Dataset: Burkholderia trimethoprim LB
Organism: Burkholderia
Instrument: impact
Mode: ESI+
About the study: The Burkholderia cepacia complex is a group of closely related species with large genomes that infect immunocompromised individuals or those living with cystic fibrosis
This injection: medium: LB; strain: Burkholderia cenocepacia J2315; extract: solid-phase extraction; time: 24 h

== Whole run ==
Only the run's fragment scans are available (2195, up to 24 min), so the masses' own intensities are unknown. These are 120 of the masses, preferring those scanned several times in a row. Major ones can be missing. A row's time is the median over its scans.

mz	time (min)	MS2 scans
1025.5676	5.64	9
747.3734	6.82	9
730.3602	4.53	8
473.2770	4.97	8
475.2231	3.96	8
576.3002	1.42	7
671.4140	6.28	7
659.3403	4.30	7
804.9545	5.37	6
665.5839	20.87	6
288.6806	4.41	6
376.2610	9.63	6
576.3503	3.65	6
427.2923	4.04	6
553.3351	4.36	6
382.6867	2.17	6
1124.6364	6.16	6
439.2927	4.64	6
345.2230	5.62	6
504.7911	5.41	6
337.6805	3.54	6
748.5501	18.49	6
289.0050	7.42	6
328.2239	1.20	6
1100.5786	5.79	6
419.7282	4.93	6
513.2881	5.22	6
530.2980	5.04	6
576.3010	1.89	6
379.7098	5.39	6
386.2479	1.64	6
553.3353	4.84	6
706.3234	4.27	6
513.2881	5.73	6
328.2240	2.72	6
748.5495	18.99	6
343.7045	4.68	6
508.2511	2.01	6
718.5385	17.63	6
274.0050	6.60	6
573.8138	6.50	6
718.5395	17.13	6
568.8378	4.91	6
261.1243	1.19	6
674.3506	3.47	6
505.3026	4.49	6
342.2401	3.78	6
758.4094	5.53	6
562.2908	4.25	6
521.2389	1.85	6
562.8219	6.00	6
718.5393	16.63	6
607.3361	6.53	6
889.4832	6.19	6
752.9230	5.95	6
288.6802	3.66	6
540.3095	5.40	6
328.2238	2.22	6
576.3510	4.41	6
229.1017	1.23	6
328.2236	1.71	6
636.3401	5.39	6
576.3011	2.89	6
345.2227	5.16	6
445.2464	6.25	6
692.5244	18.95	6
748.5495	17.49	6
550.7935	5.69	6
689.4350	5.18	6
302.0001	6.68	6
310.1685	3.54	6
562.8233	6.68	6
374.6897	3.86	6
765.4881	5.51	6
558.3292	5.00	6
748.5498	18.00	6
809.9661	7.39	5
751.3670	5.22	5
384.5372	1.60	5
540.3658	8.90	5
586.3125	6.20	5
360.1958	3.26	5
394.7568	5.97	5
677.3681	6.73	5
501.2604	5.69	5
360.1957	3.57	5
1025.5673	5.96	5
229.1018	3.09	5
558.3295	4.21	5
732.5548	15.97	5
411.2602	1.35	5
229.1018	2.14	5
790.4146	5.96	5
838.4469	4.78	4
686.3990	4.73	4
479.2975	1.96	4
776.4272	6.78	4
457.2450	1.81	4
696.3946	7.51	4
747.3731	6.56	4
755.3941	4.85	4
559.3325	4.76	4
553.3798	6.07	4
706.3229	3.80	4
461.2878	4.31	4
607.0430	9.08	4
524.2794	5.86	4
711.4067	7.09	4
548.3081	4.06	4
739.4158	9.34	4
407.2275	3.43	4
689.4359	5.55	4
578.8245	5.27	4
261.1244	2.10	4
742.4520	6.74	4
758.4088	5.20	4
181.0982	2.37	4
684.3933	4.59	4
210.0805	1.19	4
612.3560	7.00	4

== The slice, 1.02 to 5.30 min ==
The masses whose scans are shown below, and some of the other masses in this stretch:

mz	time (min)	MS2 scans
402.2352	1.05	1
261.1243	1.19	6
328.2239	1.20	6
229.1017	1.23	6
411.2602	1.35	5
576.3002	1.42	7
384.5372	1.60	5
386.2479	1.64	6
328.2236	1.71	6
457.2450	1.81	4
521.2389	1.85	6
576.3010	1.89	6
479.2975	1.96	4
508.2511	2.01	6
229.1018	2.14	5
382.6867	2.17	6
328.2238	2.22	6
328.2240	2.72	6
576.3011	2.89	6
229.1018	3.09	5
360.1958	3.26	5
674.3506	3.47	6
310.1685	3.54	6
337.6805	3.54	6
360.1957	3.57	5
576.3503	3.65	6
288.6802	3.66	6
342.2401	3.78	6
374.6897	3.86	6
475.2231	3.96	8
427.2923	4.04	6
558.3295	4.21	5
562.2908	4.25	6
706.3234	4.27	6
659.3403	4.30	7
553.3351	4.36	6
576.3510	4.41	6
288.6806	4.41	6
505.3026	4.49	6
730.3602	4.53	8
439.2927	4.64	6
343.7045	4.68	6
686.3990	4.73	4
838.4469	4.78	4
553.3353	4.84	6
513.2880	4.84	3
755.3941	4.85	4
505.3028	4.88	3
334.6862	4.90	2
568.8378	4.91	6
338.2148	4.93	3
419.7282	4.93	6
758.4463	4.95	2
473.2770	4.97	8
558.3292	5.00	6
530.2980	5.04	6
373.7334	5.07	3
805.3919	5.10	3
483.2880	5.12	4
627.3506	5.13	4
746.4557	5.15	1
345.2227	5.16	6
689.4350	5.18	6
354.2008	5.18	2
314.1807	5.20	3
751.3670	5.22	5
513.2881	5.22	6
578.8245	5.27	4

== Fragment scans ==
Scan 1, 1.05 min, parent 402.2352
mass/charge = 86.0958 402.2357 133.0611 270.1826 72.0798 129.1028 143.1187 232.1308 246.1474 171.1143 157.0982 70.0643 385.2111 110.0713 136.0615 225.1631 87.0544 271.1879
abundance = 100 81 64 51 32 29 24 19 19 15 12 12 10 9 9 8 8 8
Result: C17H32N5O6+; most likely C17H31N5O6 as [M+H]+. No structure assigned. A better scan would help confirm this. (p = 0.83).
Peak assignments: 70.0643 C4H8N+; 86.0958 C5H12N+; 110.0713 C5H8N3+; 129.1028 C6H13N2O+; 133.0611 C4H9N2O3+; 143.1187 C7H15N2O+; 157.0982 C7H13N2O2+; 171.1143 C8H15N2O2+; 232.1308 C9H18N3O4+; 270.1826 C13H24N3O3+; 385.2111 C17H29N4O6+ loss of NH3; 402.2357 C17H32N5O6+ precursor
Possible structures for C17H31N5O6 [M+H]+ (probability): CCC(C)C(N)C(=O)NCC(=O)NC(C(=O)NC(CC(N)=O)C(=O)O)C(C)C (in silico) (0.08); CC(C)CC(N)C(=O)NCC(=O)NC(C(=O)NC(CC(N)=O)C(=O)O)C(C)C (in silico) (0.05); something else (0.87)

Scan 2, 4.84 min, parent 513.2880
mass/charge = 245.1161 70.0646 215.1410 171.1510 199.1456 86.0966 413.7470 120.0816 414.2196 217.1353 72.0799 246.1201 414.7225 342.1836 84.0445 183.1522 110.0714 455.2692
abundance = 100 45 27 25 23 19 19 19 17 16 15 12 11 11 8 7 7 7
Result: Low-mass fragments fit 171.1510 C9H19N2O+, 120.0816 C8H10N+, 86.0966 C5H12N+, 84.0445 C4H6NO+, 72.0799 C4H10N+, 70.0646 C4H8N+. Possible markers: 120.0816 (phenylalanine immonium), 86.0966 (leucine or isoleucine immonium), 70.0646 (proline immonium). No formula scored well. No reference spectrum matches.

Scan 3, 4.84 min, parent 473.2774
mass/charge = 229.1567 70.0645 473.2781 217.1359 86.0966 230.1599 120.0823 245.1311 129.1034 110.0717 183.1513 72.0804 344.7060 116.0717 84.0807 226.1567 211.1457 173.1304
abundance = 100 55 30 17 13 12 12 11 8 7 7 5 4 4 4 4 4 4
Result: C25H37N4O5+; most likely C25H36N4O5 as [M+H]+. No structure assigned. (p = 0.90). Class: Polypeptides.
Peak assignments: 70.0645 C4H8N+; 72.0804 C4H10N+; 86.0966 C5H12N+; 110.0717 C5H8N3+; 120.0823 C8H10N+; 129.1034 C6H13N2O+; 217.1359 C13H17N2O+; 245.1311 C14H17N2O2+; 473.2781 C25H37N4O5+ precursor
Possible structures for C25H36N4O5 [M+H]+ (probability): CCC(C)C(NC(=O)C1CCCN1C(=O)C(Cc1ccccc1)NC(=O)C1CCCN1)C(=O)O (in silico) (0.16); CC(C)CC(NC(=O)C1CCCN1C(=O)C(Cc1ccccc1)NC(=O)C1CCCN1)C(=O)O (in silico) (0.05); something else (0.79)

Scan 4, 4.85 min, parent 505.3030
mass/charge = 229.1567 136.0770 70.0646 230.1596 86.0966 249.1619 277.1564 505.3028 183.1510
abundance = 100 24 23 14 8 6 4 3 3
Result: Tentatively CCC(C)C(NC(=O)C1CCCN1C(=O)C(NC(=O)C(N)Cc1ccc(O)cc1)C(C)CC)C(=O)O or a related isomer (C26H40N4O6, [M+H]+). (p = 0.53).
Peak assignments: 70.0646 C4H8N+; 86.0966 C5H12N+; 136.0770 C8H10NO+; 249.1619 C14H21N2O2+; 505.3028 C26H41N4O6+ precursor

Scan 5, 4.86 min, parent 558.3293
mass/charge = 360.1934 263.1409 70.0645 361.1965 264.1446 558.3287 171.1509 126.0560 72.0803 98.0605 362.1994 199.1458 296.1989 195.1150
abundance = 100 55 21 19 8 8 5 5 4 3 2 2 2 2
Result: [M+H]+ of C29H43N5O6; probably CC(C)C(N)C(=O)NC(C(=O)N1CCCC1C(=O)N1CCCC1C(=O)NC(Cc1ccccc1)C(=O)O)C(C)C or a near isomer. (p = 0.79).
Peak assignments: 70.0645 C4H8N+; 126.0560 C6H8NO2+; 171.1509 C9H19N2O+; 263.1409 C14H19N2O3+; 360.1934 C19H26N3O4+; 558.3287 C29H44N5O6+ precursor

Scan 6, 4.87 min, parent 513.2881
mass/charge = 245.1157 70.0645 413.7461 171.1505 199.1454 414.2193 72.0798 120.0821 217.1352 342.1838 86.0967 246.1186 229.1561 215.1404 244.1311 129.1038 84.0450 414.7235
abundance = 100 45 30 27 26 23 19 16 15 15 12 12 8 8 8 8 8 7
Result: Tentative composition C26H37N6O5+. The call may need more than this one scan. (p = 0.61).
Peak assignments: 70.0645 C4H8N+; 84.0450 C4H6NO+; 86.0967 C5H12N+; 120.0821 C8H10N+; 129.1038 C6H13N2O+; 171.1505 C9H19N2O+; 199.1454 C10H19N2O2+; 215.1404 C10H19N2O3+; 217.1352 C13H17N2O+; 244.1311 C10H18N3O4+; 342.1838 C19H24N3O3+
Possible structures for C26H36N6O5 [M+H]+ (probability): Angiotensin I/II (5-8), CCC(C)C(N)C(=O)NC(Cc1cnc[nH]1)C(=O)N1CCCC1C(=O)NC(Cc1ccccc1)C(=O)O (0.29); CC(C)CC(N)C(=O)NC(Cc1cnc[nH]1)C(=O)N1CCCC1C(=O)NC(Cc1ccccc1)C(=O)O (in silico) (0.03); something else (0.68)

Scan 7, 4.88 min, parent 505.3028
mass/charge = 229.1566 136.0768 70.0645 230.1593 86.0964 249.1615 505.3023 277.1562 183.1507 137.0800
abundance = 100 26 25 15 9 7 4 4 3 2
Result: Tentatively CCC(C)C(NC(=O)C1CCCN1C(=O)C(NC(=O)C(N)Cc1ccc(O)cc1)C(C)CC)C(=O)O or a related isomer (C26H40N4O6, [M+H]+). (p = 0.53).
Peak assignments: 70.0645 C4H8N+; 86.0964 C5H12N+; 136.0768 C8H10NO+; 249.1615 C14H21N2O2+; 277.1562 C15H21N2O3+; 505.3023 C26H41N4O6+ precursor

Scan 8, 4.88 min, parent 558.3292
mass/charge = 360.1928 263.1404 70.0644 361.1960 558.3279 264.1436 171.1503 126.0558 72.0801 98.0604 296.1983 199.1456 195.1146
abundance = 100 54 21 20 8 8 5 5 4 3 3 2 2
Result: [M+H]+ of C29H43N5O6; probably CC(C)C(N)C(=O)NC(C(=O)N1CCCC1C(=O)N1CCCC1C(=O)NC(Cc1ccccc1)C(=O)O)C(C)C or a near isomer. (p = 0.79).
Peak assignments: 70.0644 C4H8N+; 126.0558 C6H8NO2+; 171.1503 C9H19N2O+; 263.1404 C14H19N2O3+; 360.1928 C19H26N3O4+; 558.3279 C29H44N5O6+ precursor

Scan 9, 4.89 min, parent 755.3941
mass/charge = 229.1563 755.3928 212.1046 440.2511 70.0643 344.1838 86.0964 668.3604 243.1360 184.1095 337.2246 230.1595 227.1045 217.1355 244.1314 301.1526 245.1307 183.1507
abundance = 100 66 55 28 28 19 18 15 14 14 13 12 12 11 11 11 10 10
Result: Tentative composition C33H55N8O12+. (p = 0.50).
Peak assignments: 70.0643 C4H8N+; 86.0964 C5H12N+; 184.1095 C8H14N3O2+; 212.1046 C9H14N3O3+; 217.1355 C13H17N2O+; 245.1307 C14H17N2O2+; 668.3604 C30H50N7O10+ loss of C3H5NO2; 755.3928 C33H55N8O12+ precursor

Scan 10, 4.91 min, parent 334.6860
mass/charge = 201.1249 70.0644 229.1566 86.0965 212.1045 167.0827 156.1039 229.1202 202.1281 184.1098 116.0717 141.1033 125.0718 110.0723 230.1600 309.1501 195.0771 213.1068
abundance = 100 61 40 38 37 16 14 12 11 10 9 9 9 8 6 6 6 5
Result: Low-mass fragments fit 116.0717 C5H10NO2+, 86.0965 C5H12N+, 70.0644 C4H8N+. Possible markers: 86.0965 (leucine or isoleucine immonium), 70.0644 (proline immonium). No formula scored well. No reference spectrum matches.

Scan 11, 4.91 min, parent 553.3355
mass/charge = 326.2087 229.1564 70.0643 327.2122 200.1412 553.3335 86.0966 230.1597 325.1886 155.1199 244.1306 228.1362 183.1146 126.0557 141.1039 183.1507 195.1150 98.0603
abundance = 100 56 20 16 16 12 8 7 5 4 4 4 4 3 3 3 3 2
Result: Tentatively CCC(C)C(NC(=O)C(N)CC(N)=O)C(=O)N1CCCC1C(=O)N1CCCC1C(=O)NC(CC(C)C)C(=O)O or a related isomer (C26H44N6O7, [M+H]+). (p = 0.53). Class: Polypeptides.
Peak assignments: 70.0643 C4H8N+; 86.0966 C5H12N+; 200.1412 C9H18N3O2+; 228.1362 C10H18N3O3+; 244.1306 C10H18N3O4+; 325.1886 C15H25N4O4+; 326.2087 C16H28N3O4+; 553.3335 C26H45N6O7+ precursor

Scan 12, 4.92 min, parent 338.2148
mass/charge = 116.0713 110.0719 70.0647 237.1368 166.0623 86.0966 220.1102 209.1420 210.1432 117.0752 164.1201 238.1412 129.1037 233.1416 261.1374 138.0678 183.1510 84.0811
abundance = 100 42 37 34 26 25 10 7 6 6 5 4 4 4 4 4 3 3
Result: Low-mass fragments fit 116.0713 C5H10NO2+, 86.0966 C5H12N+, 70.0647 C4H8N+. Possible markers: 86.0966 (leucine or isoleucine immonium), 70.0647 (proline immonium). No formula scored well. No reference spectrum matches.

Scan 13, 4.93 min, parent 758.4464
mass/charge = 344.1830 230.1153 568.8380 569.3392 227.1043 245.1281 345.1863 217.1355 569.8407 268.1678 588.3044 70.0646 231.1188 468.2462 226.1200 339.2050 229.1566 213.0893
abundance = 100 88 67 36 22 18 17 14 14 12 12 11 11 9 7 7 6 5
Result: Low-mass fragments fit 70.0646 C4H8N+. No formula scored well. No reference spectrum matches.

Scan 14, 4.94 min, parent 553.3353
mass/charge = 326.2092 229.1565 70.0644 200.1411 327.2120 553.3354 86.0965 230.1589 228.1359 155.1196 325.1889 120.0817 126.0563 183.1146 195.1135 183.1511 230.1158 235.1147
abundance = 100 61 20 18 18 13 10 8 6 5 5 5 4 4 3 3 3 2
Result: Tentatively CCC(C)C(NC(=O)C(N)CC(N)=O)C(=O)N1CCCC1C(=O)N1CCCC1C(=O)NC(CC(C)C)C(=O)O or a related isomer (C26H44N6O7, [M+H]+). (p = 0.53).
Peak assignments: 70.0644 C4H8N+; 86.0965 C5H12N+; 120.0817 C8H10N+; 155.1196 C8H15N2O+; 200.1411 C9H18N3O2+; 228.1359 C10H18N3O3+; 325.1889 C15H25N4O4+; 326.2092 C16H28N3O4+; 553.3354 C26H45N6O7+ precursor

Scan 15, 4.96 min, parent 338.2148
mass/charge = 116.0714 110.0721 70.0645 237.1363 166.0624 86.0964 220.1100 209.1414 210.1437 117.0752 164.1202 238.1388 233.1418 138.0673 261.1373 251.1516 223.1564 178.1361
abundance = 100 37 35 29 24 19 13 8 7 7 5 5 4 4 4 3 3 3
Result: Low-mass fragments fit 116.0714 C5H10NO2+, 86.0964 C5H12N+, 70.0645 C4H8N+. Possible markers: 86.0964 (leucine or isoleucine immonium), 70.0645 (proline immonium). No formula scored well. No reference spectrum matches.

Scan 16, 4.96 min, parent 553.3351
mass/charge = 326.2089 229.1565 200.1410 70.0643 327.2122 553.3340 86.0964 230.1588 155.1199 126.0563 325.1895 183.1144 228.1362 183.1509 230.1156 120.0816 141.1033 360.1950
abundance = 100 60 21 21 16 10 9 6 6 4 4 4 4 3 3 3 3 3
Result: Tentatively CCC(C)C(NC(=O)C(N)CC(N)=O)C(=O)N1CCCC1C(=O)N1CCCC1C(=O)NC(CC(C)C)C(=O)O or a related isomer (C26H44N6O7, [M+H]+). (p = 0.53). Class: Polypeptides.
Peak assignments: 70.0643 C4H8N+; 86.0964 C5H12N+; 126.0563 C6H8NO2+; 200.1410 C9H18N3O2+; 325.1895 C15H25N4O4+; 326.2089 C16H28N3O4+; 553.3340 C26H45N6O7+ precursor

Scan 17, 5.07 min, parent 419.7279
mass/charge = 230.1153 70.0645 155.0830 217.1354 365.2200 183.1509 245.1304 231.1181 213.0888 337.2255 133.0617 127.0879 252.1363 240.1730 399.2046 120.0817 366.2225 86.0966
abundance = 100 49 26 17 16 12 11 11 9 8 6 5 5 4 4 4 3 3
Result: Low-mass fragments fit 127.0879 C6H11N2O+, 70.0645 C4H8N+. Possible markers: 70.0645 (proline immonium). No formula scored well. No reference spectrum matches.

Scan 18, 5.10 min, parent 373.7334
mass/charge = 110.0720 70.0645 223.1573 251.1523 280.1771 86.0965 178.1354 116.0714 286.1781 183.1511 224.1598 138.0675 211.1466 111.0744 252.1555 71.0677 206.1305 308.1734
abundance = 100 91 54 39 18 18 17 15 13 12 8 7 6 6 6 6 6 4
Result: Low-mass fragments fit 116.0714 C5H10NO2+, 86.0965 C5H12N+, 70.0645 C4H8N+. Possible markers: 86.0965 (leucine or isoleucine immonium), 70.0645 (proline immonium). No formula scored well. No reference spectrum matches.

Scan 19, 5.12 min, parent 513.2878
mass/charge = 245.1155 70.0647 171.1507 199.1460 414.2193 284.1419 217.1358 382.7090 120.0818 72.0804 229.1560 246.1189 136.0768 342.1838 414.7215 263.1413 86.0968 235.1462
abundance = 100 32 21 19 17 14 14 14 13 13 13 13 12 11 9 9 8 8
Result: Tentative composition C26H37N6O5+. The call may need more than this one scan. (p = 0.57).
Peak assignments: 70.0647 C4H8N+; 72.0804 C4H10N+; 86.0968 C5H12N+; 120.0818 C8H10N+; 136.0768 C8H10NO+; 171.1507 C9H19N2O+; 199.1460 C10H19N2O2+; 217.1358 C13H17N2O+; 235.1462 C13H19N2O2+; 263.1413 C14H19N2O3+; 284.1419 C16H18N3O2+; 342.1838 C19H24N3O3+
Possible structures for C26H36N6O5 [M+H]+ (probability): Angiotensin I/II (5-8), CCC(C)C(N)C(=O)NC(Cc1cnc[nH]1)C(=O)N1CCCC1C(=O)NC(Cc1ccccc1)C(=O)O (0.29); CC(C)CC(N)C(=O)NC(Cc1cnc[nH]1)C(=O)N1CCCC1C(=O)NC(Cc1ccccc1)C(=O)O (in silico) (0.03); something else (0.68)

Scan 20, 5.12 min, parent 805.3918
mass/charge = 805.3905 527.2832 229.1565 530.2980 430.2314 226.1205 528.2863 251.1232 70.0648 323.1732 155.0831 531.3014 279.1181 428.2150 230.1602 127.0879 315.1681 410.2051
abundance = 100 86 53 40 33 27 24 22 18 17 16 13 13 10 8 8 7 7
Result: Tentative composition C37H57N8O10S+. (p = 0.67).
Peak assignments: 70.0648 C4H8N+; 127.0879 C6H11N2O+; 155.0831 C7H11N2O2+; 226.1205 C10H16N3O3+; 805.3905 C37H57N8O10S+ precursor
Possible structures for C37H56N8O10S [M+H]+ (probability): CSCCC(N)C(=O)NC(Cc1ccccc1)C(=O)N1CCCC1C(=O)N1CCCC1C(=O)NC(CCC(N)=O)C(=O)NC(CO)C(=O)NC(C(=O)O)C(C)C (in silico) (0.15); something else (0.85)

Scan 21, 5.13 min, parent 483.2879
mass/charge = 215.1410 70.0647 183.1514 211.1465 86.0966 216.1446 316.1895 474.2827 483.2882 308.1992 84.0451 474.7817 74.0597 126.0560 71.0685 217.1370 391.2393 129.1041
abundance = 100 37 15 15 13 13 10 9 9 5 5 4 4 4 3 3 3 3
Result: Low-mass fragments fit 86.0966 C5H12N+, 70.0647 C4H8N+. Possible markers: 70.0647 (proline immonium). No formula scored well. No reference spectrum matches.

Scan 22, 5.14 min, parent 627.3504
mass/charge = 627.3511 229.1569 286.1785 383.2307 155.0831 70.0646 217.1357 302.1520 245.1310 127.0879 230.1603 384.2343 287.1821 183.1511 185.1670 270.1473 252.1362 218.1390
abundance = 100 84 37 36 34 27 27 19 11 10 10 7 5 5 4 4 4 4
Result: Tentatively Isoleucine, L-prolyl-phenylalanyl-prolylglycyl-prolyl-, CCC(C)C(NC(=O)C1CCCN1C(=O)CNC(=O)C1CCCN1C(=O)C(Cc1ccccc1)NC(=O)C1CCCN1)C(=O)O or a related isomer (C32H46N6O7, [M+H]+). (p = 0.70).
Peak assignments: 70.0646 C4H8N+; 127.0879 C6H11N2O+; 155.0831 C7H11N2O2+; 185.1670 C10H21N2O+; 217.1357 C13H17N2O+; 245.1310 C14H17N2O2+; 252.1362 C12H18N3O3+; 270.1473 C12H20N3O4+; 286.1785 C13H24N3O4+; 302.1520 C16H20N3O3+; 383.2307 C18H31N4O5+; 627.3511 C32H47N6O7+ precursor

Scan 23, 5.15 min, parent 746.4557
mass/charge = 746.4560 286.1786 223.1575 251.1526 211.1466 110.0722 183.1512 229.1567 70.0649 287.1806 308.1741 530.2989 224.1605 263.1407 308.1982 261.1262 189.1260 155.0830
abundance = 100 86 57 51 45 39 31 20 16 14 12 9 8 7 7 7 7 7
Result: C36H60N9O8+; most likely C36H59N9O8 as [M+H]+. No structure assigned. (p = 0.77).
Peak assignments: 70.0649 C4H8N+; 110.0722 C5H8N3+; 155.0830 C7H11N2O2+; 211.1466 C11H19N2O2+; 223.1575 C11H19N4O+; 251.1526 C12H19N4O2+; 263.1407 C14H19N2O3+; 308.1982 C16H26N3O3+; 746.4560 C36H60N9O8+ precursor

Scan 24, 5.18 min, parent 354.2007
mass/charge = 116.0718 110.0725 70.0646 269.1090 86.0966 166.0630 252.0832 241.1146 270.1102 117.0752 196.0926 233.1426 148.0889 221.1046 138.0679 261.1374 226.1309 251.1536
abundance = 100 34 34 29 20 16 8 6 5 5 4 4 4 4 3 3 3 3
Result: Low-mass fragments fit 116.0718 C5H10NO2+, 86.0966 C5H12N+, 70.0646 C4H8N+. Possible markers: 86.0966 (leucine or isoleucine immonium), 70.0646 (proline immonium). No formula scored well. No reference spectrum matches.

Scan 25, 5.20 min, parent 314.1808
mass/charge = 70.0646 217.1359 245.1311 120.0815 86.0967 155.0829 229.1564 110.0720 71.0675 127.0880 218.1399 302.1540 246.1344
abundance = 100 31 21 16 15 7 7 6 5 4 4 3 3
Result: Low-mass fragments fit 120.0815 C8H10N+, 86.0967 C5H12N+, 70.0646 C4H8N+. Possible markers: 120.0815 (phenylalanine immonium), 70.0646 (proline immonium). No formula scored well. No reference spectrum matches.

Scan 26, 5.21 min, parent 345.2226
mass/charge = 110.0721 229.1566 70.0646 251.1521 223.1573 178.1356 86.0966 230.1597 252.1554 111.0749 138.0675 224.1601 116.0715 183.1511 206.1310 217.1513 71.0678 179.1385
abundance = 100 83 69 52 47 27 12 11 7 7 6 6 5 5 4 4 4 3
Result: Low-mass fragments fit 116.0715 C5H10NO2+, 86.0966 C5H12N+, 70.0646 C4H8N+. Possible markers: 70.0646 (proline immonium). Formula candidates: C17H33N2O3S+ 0.18. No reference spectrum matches.

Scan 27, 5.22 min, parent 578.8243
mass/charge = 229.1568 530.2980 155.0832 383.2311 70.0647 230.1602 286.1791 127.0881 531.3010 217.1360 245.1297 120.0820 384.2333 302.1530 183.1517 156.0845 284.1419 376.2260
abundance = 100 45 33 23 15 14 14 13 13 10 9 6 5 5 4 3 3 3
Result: Low-mass fragments fit 127.0881 C6H11N2O+, 120.0820 C8H10N+, 70.0647 C4H8N+. Possible markers: 70.0647 (proline immonium). No formula scored well. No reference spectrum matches.

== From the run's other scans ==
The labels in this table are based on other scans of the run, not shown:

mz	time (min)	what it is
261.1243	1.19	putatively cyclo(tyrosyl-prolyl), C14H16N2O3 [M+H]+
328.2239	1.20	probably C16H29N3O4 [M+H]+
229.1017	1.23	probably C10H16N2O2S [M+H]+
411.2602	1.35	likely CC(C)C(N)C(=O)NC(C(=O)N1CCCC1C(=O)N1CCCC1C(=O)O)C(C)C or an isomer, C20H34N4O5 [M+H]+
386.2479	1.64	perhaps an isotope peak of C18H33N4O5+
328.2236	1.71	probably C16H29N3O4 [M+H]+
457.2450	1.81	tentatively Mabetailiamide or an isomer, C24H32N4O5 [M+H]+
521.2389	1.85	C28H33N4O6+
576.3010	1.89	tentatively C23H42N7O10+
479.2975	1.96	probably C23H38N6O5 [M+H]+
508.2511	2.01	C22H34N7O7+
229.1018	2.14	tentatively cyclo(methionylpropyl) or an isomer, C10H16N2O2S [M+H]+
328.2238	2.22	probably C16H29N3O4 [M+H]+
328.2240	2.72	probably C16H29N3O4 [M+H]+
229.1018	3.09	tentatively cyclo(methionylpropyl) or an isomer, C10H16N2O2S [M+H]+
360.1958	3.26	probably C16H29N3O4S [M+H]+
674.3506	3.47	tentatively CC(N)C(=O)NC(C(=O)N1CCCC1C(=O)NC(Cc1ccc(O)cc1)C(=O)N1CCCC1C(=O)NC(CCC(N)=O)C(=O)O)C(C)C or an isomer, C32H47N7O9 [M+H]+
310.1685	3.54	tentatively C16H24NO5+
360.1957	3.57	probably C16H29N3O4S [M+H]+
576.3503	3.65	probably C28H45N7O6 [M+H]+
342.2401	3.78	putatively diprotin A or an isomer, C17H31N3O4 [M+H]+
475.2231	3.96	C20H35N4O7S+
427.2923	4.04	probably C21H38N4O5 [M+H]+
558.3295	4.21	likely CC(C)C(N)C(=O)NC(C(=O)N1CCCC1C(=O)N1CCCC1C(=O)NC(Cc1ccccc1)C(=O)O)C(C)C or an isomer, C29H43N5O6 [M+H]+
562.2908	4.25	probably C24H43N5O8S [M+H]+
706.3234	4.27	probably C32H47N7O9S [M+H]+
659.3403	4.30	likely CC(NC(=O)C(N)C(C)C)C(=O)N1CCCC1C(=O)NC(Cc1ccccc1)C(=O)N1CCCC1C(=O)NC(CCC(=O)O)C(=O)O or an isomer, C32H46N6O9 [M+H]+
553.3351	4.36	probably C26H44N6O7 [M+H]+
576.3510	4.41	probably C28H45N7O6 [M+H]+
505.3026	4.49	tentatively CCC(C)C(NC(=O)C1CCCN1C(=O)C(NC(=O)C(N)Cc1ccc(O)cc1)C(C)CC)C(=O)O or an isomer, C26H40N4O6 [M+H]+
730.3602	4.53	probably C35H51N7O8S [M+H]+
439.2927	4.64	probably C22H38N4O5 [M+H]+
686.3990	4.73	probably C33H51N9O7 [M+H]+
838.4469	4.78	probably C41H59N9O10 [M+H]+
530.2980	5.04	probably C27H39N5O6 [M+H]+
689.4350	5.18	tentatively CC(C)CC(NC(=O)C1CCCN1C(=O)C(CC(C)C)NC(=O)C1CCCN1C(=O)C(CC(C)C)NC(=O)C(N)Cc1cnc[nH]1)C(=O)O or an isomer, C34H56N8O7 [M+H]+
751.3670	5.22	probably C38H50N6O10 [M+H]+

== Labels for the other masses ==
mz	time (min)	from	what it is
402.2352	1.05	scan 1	probably C17H31N5O6 [M+H]+
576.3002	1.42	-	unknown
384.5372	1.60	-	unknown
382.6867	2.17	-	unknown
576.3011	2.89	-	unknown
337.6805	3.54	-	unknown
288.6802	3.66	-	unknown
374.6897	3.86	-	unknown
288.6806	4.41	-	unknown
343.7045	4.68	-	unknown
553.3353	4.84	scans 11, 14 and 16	tentatively CCC(C)C(NC(=O)C(N)CC(N)=O)C(=O)N1CCCC1C(=O)N1CCCC1C(=O)NC(CC(C)C)C(=O)O or an isomer, C26H44N6O7 [M+H]+
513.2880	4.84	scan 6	tentatively C26H37N6O5+
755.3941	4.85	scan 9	tentatively C33H55N8O12+
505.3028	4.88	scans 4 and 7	tentatively CCC(C)C(NC(=O)C1CCCN1C(=O)C(NC(=O)C(N)Cc1ccc(O)cc1)C(C)CC)C(=O)O or an isomer, C26H40N4O6 [M+H]+
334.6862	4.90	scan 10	unknown
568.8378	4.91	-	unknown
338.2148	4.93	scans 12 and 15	unknown
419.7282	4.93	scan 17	unknown
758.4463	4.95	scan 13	unknown
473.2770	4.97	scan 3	probably C25H36N4O5 [M+H]+
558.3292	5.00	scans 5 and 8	likely CC(C)C(N)C(=O)NC(C(=O)N1CCCC1C(=O)N1CCCC1C(=O)NC(Cc1ccccc1)C(=O)O)C(C)C or an isomer, C29H43N5O6 [M+H]+
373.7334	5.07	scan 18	unknown
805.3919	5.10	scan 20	tentatively C37H57N8O10S+
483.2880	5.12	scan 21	unknown
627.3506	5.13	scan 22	tentatively Isoleucine, L-prolyl-phenylalanyl-prolylglycyl-prolyl- or an isomer, C32H46N6O7 [M+H]+
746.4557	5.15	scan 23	probably C36H59N9O8 [M+H]+
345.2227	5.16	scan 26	unknown
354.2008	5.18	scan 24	unknown
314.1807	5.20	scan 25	unknown
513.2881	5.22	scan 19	tentatively C26H37N6O5+
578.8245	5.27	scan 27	unknown